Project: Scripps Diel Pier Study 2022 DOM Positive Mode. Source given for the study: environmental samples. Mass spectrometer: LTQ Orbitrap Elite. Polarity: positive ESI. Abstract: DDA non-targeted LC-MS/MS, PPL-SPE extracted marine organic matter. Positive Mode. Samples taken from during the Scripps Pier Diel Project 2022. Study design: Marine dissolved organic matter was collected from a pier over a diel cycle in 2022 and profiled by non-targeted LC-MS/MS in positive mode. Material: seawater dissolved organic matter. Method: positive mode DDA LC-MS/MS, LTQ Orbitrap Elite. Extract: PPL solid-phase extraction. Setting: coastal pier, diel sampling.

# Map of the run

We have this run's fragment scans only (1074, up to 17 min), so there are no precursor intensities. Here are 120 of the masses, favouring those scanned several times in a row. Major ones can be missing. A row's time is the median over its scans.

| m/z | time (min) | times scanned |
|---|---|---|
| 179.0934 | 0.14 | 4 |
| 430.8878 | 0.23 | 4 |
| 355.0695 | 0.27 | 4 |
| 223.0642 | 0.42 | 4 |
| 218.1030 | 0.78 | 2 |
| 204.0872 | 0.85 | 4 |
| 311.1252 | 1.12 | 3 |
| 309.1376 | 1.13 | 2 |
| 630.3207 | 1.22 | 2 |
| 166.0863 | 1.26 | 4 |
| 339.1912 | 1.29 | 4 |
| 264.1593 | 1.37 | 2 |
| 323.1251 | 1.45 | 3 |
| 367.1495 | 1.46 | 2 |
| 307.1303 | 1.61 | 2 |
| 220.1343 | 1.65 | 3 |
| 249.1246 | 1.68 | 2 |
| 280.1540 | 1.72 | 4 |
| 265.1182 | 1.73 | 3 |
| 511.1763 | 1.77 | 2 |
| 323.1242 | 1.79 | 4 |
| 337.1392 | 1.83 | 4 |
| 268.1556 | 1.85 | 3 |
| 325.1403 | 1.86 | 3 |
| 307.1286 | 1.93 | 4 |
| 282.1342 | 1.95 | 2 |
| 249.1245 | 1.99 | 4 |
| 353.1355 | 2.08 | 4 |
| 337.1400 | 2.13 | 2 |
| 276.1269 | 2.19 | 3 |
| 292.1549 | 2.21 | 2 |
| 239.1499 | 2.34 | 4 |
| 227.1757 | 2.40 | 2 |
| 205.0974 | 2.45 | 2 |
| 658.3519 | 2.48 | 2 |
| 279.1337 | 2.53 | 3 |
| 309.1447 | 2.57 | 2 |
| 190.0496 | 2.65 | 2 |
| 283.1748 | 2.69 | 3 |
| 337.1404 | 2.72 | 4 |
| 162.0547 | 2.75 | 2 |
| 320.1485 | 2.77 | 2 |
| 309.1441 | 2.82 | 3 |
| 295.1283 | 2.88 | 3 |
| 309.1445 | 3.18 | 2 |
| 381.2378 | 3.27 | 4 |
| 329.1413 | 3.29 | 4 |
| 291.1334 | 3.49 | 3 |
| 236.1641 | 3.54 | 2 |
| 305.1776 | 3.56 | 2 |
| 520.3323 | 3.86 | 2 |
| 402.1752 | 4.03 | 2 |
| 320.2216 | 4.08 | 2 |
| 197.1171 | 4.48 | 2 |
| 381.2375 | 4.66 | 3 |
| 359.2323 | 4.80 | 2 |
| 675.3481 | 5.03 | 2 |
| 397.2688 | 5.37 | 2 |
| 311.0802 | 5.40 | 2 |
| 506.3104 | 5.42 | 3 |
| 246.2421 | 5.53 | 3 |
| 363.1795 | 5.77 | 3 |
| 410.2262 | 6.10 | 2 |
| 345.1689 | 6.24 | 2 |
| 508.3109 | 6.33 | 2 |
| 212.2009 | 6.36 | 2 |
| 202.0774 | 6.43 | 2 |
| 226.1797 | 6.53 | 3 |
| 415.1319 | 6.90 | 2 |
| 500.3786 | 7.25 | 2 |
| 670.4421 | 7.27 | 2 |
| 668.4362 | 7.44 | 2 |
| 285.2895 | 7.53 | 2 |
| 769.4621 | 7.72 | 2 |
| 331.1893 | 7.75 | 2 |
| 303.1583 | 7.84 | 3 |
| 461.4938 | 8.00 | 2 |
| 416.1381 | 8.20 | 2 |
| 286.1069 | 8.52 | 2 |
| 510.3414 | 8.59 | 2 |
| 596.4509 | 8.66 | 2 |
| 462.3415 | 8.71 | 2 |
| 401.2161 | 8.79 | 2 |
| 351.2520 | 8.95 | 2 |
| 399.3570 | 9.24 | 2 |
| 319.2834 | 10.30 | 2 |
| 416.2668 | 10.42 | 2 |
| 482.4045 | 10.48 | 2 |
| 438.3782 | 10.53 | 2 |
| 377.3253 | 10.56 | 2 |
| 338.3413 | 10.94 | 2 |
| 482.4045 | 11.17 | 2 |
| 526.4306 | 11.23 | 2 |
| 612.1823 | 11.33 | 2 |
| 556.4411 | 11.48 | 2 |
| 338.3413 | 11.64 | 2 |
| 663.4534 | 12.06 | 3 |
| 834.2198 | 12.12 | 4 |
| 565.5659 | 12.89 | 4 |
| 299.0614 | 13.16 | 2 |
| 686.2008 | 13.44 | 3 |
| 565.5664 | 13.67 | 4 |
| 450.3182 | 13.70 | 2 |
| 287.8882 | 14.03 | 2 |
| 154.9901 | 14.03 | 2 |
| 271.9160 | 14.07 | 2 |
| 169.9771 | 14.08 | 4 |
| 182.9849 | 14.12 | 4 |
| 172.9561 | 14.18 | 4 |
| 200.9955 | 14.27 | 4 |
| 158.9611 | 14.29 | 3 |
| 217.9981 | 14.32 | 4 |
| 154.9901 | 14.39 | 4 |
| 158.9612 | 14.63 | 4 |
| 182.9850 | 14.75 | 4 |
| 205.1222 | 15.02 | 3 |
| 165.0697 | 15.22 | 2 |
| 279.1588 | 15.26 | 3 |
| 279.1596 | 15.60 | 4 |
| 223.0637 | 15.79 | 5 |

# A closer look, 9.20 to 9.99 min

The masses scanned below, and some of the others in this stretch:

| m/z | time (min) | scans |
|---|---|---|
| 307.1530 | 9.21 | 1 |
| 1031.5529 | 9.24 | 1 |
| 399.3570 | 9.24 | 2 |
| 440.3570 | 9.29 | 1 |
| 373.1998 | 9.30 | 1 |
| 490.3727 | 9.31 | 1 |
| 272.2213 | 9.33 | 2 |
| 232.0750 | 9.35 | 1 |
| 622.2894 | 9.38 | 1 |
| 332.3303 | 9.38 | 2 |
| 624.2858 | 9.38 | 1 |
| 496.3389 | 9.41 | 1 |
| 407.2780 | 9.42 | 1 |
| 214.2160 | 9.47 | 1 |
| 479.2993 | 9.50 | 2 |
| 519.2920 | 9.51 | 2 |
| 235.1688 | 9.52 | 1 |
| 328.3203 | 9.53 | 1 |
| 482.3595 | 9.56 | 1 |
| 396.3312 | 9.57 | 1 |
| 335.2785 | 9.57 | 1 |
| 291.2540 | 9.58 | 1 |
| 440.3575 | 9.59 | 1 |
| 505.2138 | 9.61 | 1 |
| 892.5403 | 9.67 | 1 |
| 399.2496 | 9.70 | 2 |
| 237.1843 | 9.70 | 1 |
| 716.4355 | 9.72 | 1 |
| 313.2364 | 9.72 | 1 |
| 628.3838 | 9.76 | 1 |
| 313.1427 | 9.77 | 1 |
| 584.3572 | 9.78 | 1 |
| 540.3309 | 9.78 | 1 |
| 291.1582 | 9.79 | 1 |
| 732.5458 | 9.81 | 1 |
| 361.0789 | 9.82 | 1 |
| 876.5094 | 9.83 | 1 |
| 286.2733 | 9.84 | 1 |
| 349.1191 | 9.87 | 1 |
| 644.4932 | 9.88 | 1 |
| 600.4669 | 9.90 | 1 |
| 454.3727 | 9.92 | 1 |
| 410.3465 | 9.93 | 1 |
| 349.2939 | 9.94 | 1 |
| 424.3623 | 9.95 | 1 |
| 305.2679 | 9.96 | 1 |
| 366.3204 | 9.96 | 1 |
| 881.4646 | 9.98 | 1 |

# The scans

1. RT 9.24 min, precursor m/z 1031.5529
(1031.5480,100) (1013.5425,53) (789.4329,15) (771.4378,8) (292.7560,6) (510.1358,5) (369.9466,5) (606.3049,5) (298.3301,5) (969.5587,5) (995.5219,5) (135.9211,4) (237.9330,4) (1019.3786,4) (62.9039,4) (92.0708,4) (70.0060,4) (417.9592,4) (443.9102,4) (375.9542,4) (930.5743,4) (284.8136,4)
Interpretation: Mass differences fit H2O to 1013.5425. Fragments with one fitting formula: 92.0708 C3H10NO2+.

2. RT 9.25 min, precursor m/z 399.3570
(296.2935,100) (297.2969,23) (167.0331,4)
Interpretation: [M+H]+ of C23H46N2O3; a weak lead is pendecamaine, CCCCCCCCCCCCCCCC(=O)NCCC[N+](C)(C)CC(=O)[O-] or something close to it. Estimated probability 0.53.
Peaks: 296.2935 C19H38NO+

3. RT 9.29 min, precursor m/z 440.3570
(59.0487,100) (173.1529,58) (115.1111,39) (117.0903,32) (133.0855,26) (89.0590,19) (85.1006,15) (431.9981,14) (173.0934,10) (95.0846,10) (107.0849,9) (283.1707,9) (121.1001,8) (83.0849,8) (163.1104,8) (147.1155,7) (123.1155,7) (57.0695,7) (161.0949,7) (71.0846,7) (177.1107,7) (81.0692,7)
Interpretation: C22H50NO7+; most likely C22H46O7 as [M+NH4]+. No structure assigned. Estimated probability 0.90.
Candidates for C22H46O7 [M+NH4]+, with the chance of each: CCCCOCC(C)OCC(C)OCC(C)OCC(C)OCC(C)OCC(C)O 0.21; CCCCOC(C)COC(C)COC(C)COC(C)COC(C)COC(C)CO 0.12; something else 0.67
Peaks: 57.0695 C4H9+; 59.0487 C3H7O+; 71.0846 C5H11+; 81.0692 C6H9+; 83.0849 C6H11+; 85.1006 C6H13+; 89.0590 C4H9O2+; 95.0846 C7H11+; 107.0849 C8H11+; 115.1111 C7H15O+; 117.0903 C6H13O2+; 121.1001 C9H13+; 123.1155 C9H15+; 133.0855 C6H13O3+; 147.1155 C11H15+; 161.0949 C11H13O+; 163.1104 C11H15O+; 173.1529 C10H21O2+; 177.1107 C8H17O4+

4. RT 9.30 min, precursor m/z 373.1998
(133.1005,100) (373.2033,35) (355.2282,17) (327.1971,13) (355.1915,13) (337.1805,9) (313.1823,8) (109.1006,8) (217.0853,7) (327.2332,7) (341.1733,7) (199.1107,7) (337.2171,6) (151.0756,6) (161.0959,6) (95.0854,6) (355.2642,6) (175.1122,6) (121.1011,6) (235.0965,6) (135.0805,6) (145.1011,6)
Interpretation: The ion is C22H29O5+. Estimated probability 0.99.
Peaks: 95.0854 C7H11+; 109.1006 C8H13+; 121.1011 C9H13+; 133.1005 C10H13+; 135.0805 C9H11O+; 145.1011 C11H13+; 151.0756 C9H11O2+; 161.0959 C11H13O+; 199.1107 C14H15O+; 217.0853 C13H13O3+; 235.0965 C13H15O4+; 341.1733 C21H25O4+ (CH4O lost); 373.2033 C22H29O5+ precursor

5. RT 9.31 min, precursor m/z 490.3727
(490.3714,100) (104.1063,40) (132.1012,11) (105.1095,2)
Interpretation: [M+H]+ of C26H51NO7; probably LDGCC 16:0, CCCCCCCCCCCCCCCC(=O)OCC(O)COC(OCC[N+](C)(C)C)C(=O)[O-] or a near isomer. Estimated probability 0.84.
Peaks: 104.1063 C5H14NO+; 132.1012 C6H14NO2+; 490.3714 C26H52NO7+ precursor

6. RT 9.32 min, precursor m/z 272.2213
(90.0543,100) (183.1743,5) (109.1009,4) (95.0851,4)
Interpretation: [M+H]+ of C15H29NO3; probably 2-(dodecanoylamino)propanoic acid, CCCCCCCCCCCC(=O)NC(C)C(=O)O or a near isomer. Estimated probability 0.82.
Candidates for C15H29NO3 [M+H]+, with the chance of each: 2-(dodecanoylamino)propanoic acid, CCCCCCCCCCCC(=O)NC(C)C(=O)O 0.41; N-Dodecanoyl-N-methylglycine, CCCCCCCCCCCC(=O)N(C)CC(=O)O 0.17; something else 0.42
Peaks: 90.0543 C3H8NO2+; 95.0851 C7H11+; 109.1009 C8H13+; 183.1743 C12H23O+ (C3H7NO2 lost)

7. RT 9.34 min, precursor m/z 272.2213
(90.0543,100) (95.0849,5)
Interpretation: [M+H]+ of C15H29NO3; probably 2-(dodecanoylamino)propanoic acid, CCCCCCCCCCCC(=O)NC(C)C(=O)O or a near isomer. Estimated probability 0.83.
Candidates for C15H29NO3 [M+H]+, with the chance of each: 2-(dodecanoylamino)propanoic acid, CCCCCCCCCCCC(=O)NC(C)C(=O)O 0.41; N-Dodecanoyl-N-methylglycine, CCCCCCCCCCCC(=O)N(C)CC(=O)O 0.17; something else 0.42
Peaks: 90.0543 C3H8NO2+; 95.0849 C7H11+

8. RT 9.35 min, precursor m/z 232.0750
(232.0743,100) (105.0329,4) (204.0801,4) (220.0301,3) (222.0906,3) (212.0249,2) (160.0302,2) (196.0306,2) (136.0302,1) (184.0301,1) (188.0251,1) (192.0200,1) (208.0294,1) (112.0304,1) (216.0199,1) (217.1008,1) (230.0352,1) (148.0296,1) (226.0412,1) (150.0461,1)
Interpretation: Likely 2-Cyano-3,3-diphenylacrylic acid, N#CC(C(=O)O)=C(c1ccccc1)c1ccccc1 (C16H11NO2, [M+H-H2O]+). A better scan would help confirm this. Estimated probability 0.74.
Candidates for C16H11NO2 [M+H-H2O]+, with the chance of each: 2-Cyano-3,3-diphenylacrylic acid, N#CC(C(=O)O)=C(c1ccccc1)c1ccccc1 0.74; something else 0.26
Peaks: 105.0329 C7H5O+; 204.0801 C15H10N+ (CO lost); 232.0743 C16H10NO+ precursor

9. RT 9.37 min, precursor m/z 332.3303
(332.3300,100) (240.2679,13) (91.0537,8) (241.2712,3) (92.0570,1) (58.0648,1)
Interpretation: Benzyl-dimethyl-tetradecylammonium, CCCCCCCCCCCCCC[N+](C)(C)Cc1ccccc1 or a close isomer (C23H42N, [M]+). Estimated probability 0.96. Class: Benzene and substituted derivatives.
Peaks: 58.0648 C3H8N+; 91.0537 C7H7+; 240.2679 C16H34N+ (C7H8 lost); 332.3300 C23H42N+ precursor

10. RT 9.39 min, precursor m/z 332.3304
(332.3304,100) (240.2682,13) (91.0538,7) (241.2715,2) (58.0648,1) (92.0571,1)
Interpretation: Benzyl-dimethyl-tetradecylammonium, CCCCCCCCCCCCCC[N+](C)(C)Cc1ccccc1 or a close isomer (C23H42N, [M]+). Estimated probability 0.96.
Peaks: 58.0648 C3H8N+; 91.0538 C7H7+; 240.2682 C16H34N+ (C7H8 lost); 332.3304 C23H42N+ precursor

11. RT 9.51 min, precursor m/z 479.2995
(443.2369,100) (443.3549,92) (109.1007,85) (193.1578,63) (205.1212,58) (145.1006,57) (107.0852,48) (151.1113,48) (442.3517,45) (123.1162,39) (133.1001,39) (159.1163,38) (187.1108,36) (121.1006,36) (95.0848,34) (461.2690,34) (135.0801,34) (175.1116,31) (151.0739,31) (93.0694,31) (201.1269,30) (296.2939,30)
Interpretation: The ion is C27H43O7+. A better scan would help confirm this. Estimated probability 0.98.
Peaks: 93.0694 C7H9+; 95.0848 C7H11+; 107.0852 C8H11+; 109.1007 C8H13+; 121.1006 C9H13+; 123.1162 C9H15+; 133.1001 C10H13+; 135.0801 C9H11O+; 145.1006 C11H13+; 151.0739 C9H11O2+; 151.1113 C10H15O+; 159.1163 C12H15+; 175.1116 C12H15O+; 187.1108 C13H15O+; 193.1578 C13H21O+; 201.1269 C14H17O+; 205.1212 C13H17O2+

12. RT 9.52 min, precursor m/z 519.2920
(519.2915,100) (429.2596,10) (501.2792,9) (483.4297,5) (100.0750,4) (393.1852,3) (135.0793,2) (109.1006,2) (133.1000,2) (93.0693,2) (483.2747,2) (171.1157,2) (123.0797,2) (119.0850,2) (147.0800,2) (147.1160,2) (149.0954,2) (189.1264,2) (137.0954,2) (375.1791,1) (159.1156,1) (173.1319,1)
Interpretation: Best ion formula, uncertain: C27H44NaO8+. Estimated probability 0.64.
Peaks: 93.0693 C7H9+; 109.1006 C8H13+; 119.0850 C9H11+; 123.0797 C8H11O+; 133.1000 C10H13+; 135.0793 C9H11O+; 137.0954 C9H13O+; 147.0800 C10H11O+; 147.1160 C11H15+; 149.0954 C10H13O+; 159.1156 C12H15+; 171.1157 C13H15+; 173.1319 C13H17+; 189.1264 C13H17O+; 393.1852 C19H30NaO7+; 501.2792 C27H42NaO7+ (H2O lost); 519.2915 C27H44NaO8+ precursor

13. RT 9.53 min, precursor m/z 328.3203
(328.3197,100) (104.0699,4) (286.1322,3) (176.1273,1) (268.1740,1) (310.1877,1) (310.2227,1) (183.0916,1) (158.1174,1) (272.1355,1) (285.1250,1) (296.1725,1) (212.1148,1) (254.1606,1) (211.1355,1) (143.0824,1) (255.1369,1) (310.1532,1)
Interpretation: The ion is C20H42NO2+.

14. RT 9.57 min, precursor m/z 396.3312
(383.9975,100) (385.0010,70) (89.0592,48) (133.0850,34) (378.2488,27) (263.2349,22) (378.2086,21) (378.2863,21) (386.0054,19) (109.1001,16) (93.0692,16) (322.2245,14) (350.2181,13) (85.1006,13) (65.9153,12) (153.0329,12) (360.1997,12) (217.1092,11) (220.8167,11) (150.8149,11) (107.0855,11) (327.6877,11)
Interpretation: The ion is C20H46NO6+. A better scan would help confirm this.

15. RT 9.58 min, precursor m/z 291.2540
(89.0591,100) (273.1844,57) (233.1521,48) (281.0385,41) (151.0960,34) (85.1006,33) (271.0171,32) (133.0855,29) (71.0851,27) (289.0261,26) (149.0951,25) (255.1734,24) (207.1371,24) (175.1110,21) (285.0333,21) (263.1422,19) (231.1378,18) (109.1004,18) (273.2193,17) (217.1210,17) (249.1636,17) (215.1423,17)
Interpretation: The ion is C16H35O4+. A better scan would help confirm this.

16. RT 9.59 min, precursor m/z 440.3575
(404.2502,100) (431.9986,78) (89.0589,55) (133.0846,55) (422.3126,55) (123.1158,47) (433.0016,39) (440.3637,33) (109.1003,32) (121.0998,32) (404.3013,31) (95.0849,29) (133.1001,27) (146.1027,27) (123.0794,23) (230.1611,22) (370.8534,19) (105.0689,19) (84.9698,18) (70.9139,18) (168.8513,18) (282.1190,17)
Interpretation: The ion is C22H50NO7+. A better scan would help confirm this.

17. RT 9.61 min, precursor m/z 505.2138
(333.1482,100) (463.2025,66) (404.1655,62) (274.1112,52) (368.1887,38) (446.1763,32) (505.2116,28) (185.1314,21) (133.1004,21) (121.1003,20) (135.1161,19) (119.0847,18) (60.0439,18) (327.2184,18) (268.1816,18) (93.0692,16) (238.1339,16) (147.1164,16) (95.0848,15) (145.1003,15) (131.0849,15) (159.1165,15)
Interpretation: Formula candidates: C29H33N2O4S+ 0.09. Mass differences fit C2H2O to 463.2025. Fragments with one fitting formula: 159.1165 C12H15+, 147.1164 C11H15+, 145.1003 C11H13+, 135.1161 C10H15+, 133.1004 C10H13+, 131.0849 C10H11+, 121.1003 C9H13+, 119.0847 C9H11+, 95.0848 C7H11+, 93.0692 C7H9+, 60.0439 C2H6NO+.

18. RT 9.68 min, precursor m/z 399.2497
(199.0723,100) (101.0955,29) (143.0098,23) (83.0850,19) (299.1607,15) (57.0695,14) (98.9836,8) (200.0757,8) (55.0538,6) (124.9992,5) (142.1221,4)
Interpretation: Putatively Tri(butoxyethyl)phosphate (C18H39O7P, [M+H]+): CCCCOCCOP(=O)(OCCOCCCC)OCCOCCCC.
Peaks: 57.0695 C4H9+; 83.0850 C6H11+; 98.9836 H4O4P+; 101.0955 C6H13O+; 124.9992 C2H6O4P+; 143.0098 C2H8O5P+; 199.0723 C6H16O5P+; 299.1607 C12H28O6P+

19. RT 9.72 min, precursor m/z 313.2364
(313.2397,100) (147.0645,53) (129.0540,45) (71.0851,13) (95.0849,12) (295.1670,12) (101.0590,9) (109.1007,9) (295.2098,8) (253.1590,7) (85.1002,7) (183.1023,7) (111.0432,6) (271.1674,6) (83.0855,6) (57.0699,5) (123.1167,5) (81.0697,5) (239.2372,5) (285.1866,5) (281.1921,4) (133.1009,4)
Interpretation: The ion is C18H33O4+. A better scan would help confirm this. Estimated probability 0.92.
Peaks: 57.0699 C4H9+; 71.0851 C5H11+; 81.0697 C6H9+; 83.0855 C6H11+; 85.1002 C6H13+; 95.0849 C7H11+; 101.0590 C5H9O2+; 109.1007 C8H13+; 111.0432 C6H7O2+; 123.1167 C9H15+; 129.0540 C6H9O3+; 133.1009 C10H13+; 147.0645 C6H11O4+

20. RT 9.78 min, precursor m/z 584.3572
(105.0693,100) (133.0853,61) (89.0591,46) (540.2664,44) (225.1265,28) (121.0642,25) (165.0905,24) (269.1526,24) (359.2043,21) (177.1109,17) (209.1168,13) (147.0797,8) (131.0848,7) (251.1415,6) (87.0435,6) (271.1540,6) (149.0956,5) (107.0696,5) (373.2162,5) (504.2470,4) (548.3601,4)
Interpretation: Formula candidates: C34H50NO7+ 0.59. If C34H50NO7+: assigned product ions: 359.2043 C18H31O7+, 271.1540 C14H23O5+, 269.1526 C18H21O2+, 251.1415 C18H19O+, 225.1265 C16H17O+, 209.1168 C12H17O3+, 165.0905 C10H13O2+, 149.0956 C10H13O+, 147.0797 C10H11O+, 131.0848 C10H11+, 121.0642 C8H9O+, 107.0696 C4H11O3+, 105.0693 C8H9+, 87.0435 C4H7O2+.

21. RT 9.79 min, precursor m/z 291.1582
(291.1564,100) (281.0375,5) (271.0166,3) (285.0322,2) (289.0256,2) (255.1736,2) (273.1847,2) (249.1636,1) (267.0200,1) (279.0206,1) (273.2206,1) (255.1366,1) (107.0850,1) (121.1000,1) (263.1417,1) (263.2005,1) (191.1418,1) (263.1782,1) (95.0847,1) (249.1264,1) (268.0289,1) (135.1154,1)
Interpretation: Mass differences fit 2 H2O to 255.1366. Fragments with one fitting formula: 135.1154 C10H15+, 121.1000 C9H13+, 107.0850 C8H11+, 95.0847 C7H11+.

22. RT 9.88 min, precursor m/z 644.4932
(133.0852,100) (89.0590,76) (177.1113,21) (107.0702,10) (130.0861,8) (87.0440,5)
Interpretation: C32H70NO11+; most likely C32H66O11 as [M+NH4]+. No structure assigned. Estimated probability 0.86.
Candidates for C32H66O11 [M+NH4]+, with the chance of each: CCCCCCCCCCCCOCCOCCOCCOCCOCCOCCOCCOCCOCCOCCO 0.37; CC(C)CC(C)CC(CC(C)C)OCCOCCOCCOCCOCCOCCOCCOCCOCCOCCO 0.06; CCCCCCCCCCC(C)OCCOCCOCCOCCOCCOCCOCCOCCOCCOCCO (in silico) 0.04; something else 0.53
Peaks: 87.0440 C4H7O2+; 89.0590 C4H9O2+; 107.0702 C4H11O3+; 133.0852 C6H13O3+; 177.1113 C8H17O4+

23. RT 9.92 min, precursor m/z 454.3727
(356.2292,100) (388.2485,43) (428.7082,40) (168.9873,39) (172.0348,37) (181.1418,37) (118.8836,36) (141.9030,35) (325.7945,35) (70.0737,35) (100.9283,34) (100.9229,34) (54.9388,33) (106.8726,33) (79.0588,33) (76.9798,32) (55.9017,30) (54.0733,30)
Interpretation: Best ion formula, uncertain: C23H52NO7+. A better scan would help confirm this.

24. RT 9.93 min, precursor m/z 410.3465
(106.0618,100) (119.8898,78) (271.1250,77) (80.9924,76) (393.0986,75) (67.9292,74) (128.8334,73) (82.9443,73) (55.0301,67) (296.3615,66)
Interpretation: The ion is C21H48NO6+. A better scan would help confirm this.

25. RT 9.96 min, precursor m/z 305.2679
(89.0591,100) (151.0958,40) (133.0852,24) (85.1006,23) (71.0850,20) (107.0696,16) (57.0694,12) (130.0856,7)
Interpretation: [M+H]+ of C17H36O4; a weak lead is 2-[2-(2-undecoxyethoxy)ethoxy]ethanol, CCCCCCCCCCCOCCOCCOCCO or something close to it. Estimated probability 0.70.
Peaks: 57.0694 C4H9+; 71.0850 C5H11+; 85.1006 C6H13+; 107.0696 C4H11O3+; 151.0958 C6H15O4+

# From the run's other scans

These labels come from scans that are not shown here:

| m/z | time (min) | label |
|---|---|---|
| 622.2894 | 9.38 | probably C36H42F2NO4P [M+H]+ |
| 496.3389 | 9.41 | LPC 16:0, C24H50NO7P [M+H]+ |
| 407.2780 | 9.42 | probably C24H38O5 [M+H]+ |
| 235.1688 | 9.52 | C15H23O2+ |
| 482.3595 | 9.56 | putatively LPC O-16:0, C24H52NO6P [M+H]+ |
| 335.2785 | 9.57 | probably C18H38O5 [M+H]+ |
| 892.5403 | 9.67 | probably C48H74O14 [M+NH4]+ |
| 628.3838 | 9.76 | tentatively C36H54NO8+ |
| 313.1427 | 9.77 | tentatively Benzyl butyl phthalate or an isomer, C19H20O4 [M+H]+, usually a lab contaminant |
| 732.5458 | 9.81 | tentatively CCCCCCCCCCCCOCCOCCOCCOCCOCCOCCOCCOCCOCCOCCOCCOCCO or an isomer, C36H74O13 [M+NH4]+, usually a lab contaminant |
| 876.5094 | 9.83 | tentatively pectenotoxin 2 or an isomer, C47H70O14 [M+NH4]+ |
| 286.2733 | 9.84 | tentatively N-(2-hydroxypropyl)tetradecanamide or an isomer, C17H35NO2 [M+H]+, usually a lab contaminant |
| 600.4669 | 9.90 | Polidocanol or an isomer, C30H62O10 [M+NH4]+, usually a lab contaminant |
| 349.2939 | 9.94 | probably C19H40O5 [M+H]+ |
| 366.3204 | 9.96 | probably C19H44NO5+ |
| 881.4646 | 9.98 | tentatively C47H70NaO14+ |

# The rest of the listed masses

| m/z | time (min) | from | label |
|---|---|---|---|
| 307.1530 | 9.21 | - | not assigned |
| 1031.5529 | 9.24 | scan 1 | not assigned |
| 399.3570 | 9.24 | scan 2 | tentatively pendecamaine or an isomer, C23H46N2O3 [M+H]+, usually a lab contaminant |
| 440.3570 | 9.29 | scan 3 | probably C22H46O7 [M+NH4]+ |
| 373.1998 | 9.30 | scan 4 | C22H29O5+ |
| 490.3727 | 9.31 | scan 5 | likely LDGCC 16:0 or an isomer, C26H51NO7 [M+H]+ |
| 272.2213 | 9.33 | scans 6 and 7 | likely 2-(dodecanoylamino)propanoic acid or an isomer, C15H29NO3 [M+H]+ |
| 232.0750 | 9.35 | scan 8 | likely 2-Cyano-3,3-diphenylacrylic acid, C16H11NO2 [M+H-H2O]+ |
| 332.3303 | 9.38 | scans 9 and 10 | Benzyl-dimethyl-tetradecylammonium or an isomer, C23H42N [M]+, usually a lab contaminant |
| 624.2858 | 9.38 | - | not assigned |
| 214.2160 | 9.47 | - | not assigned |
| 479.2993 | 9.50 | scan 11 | probably C27H43O7+ |
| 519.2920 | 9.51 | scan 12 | tentatively C27H44NaO8+ |
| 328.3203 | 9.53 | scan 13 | probably C20H42NO2+ |
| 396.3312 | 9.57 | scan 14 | probably C20H46NO6+ |
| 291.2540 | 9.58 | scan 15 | probably C16H35O4+ |
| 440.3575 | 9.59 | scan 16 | probably C22H50NO7+ |
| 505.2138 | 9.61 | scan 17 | not assigned |
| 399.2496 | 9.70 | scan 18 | putatively Tri(butoxyethyl)phosphate, C18H39O7P [M+H]+, usually a lab contaminant |
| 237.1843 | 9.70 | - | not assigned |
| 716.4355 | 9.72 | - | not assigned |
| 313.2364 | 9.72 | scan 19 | probably C18H33O4+ |
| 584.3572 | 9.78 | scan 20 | not assigned |
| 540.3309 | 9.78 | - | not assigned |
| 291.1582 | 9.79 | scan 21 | not assigned |
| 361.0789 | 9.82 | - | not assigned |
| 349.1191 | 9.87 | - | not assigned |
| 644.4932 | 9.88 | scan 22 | probably C32H66O11 [M+NH4]+ |
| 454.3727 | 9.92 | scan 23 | tentatively C23H52NO7+ |
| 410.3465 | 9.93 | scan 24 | probably C21H48NO6+ |
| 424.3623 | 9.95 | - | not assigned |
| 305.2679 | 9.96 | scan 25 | tentatively 2-[2-(2-undecoxyethoxy)ethoxy]ethanol or an isomer, C17H36O4 [M+H]+, usually a lab contaminant |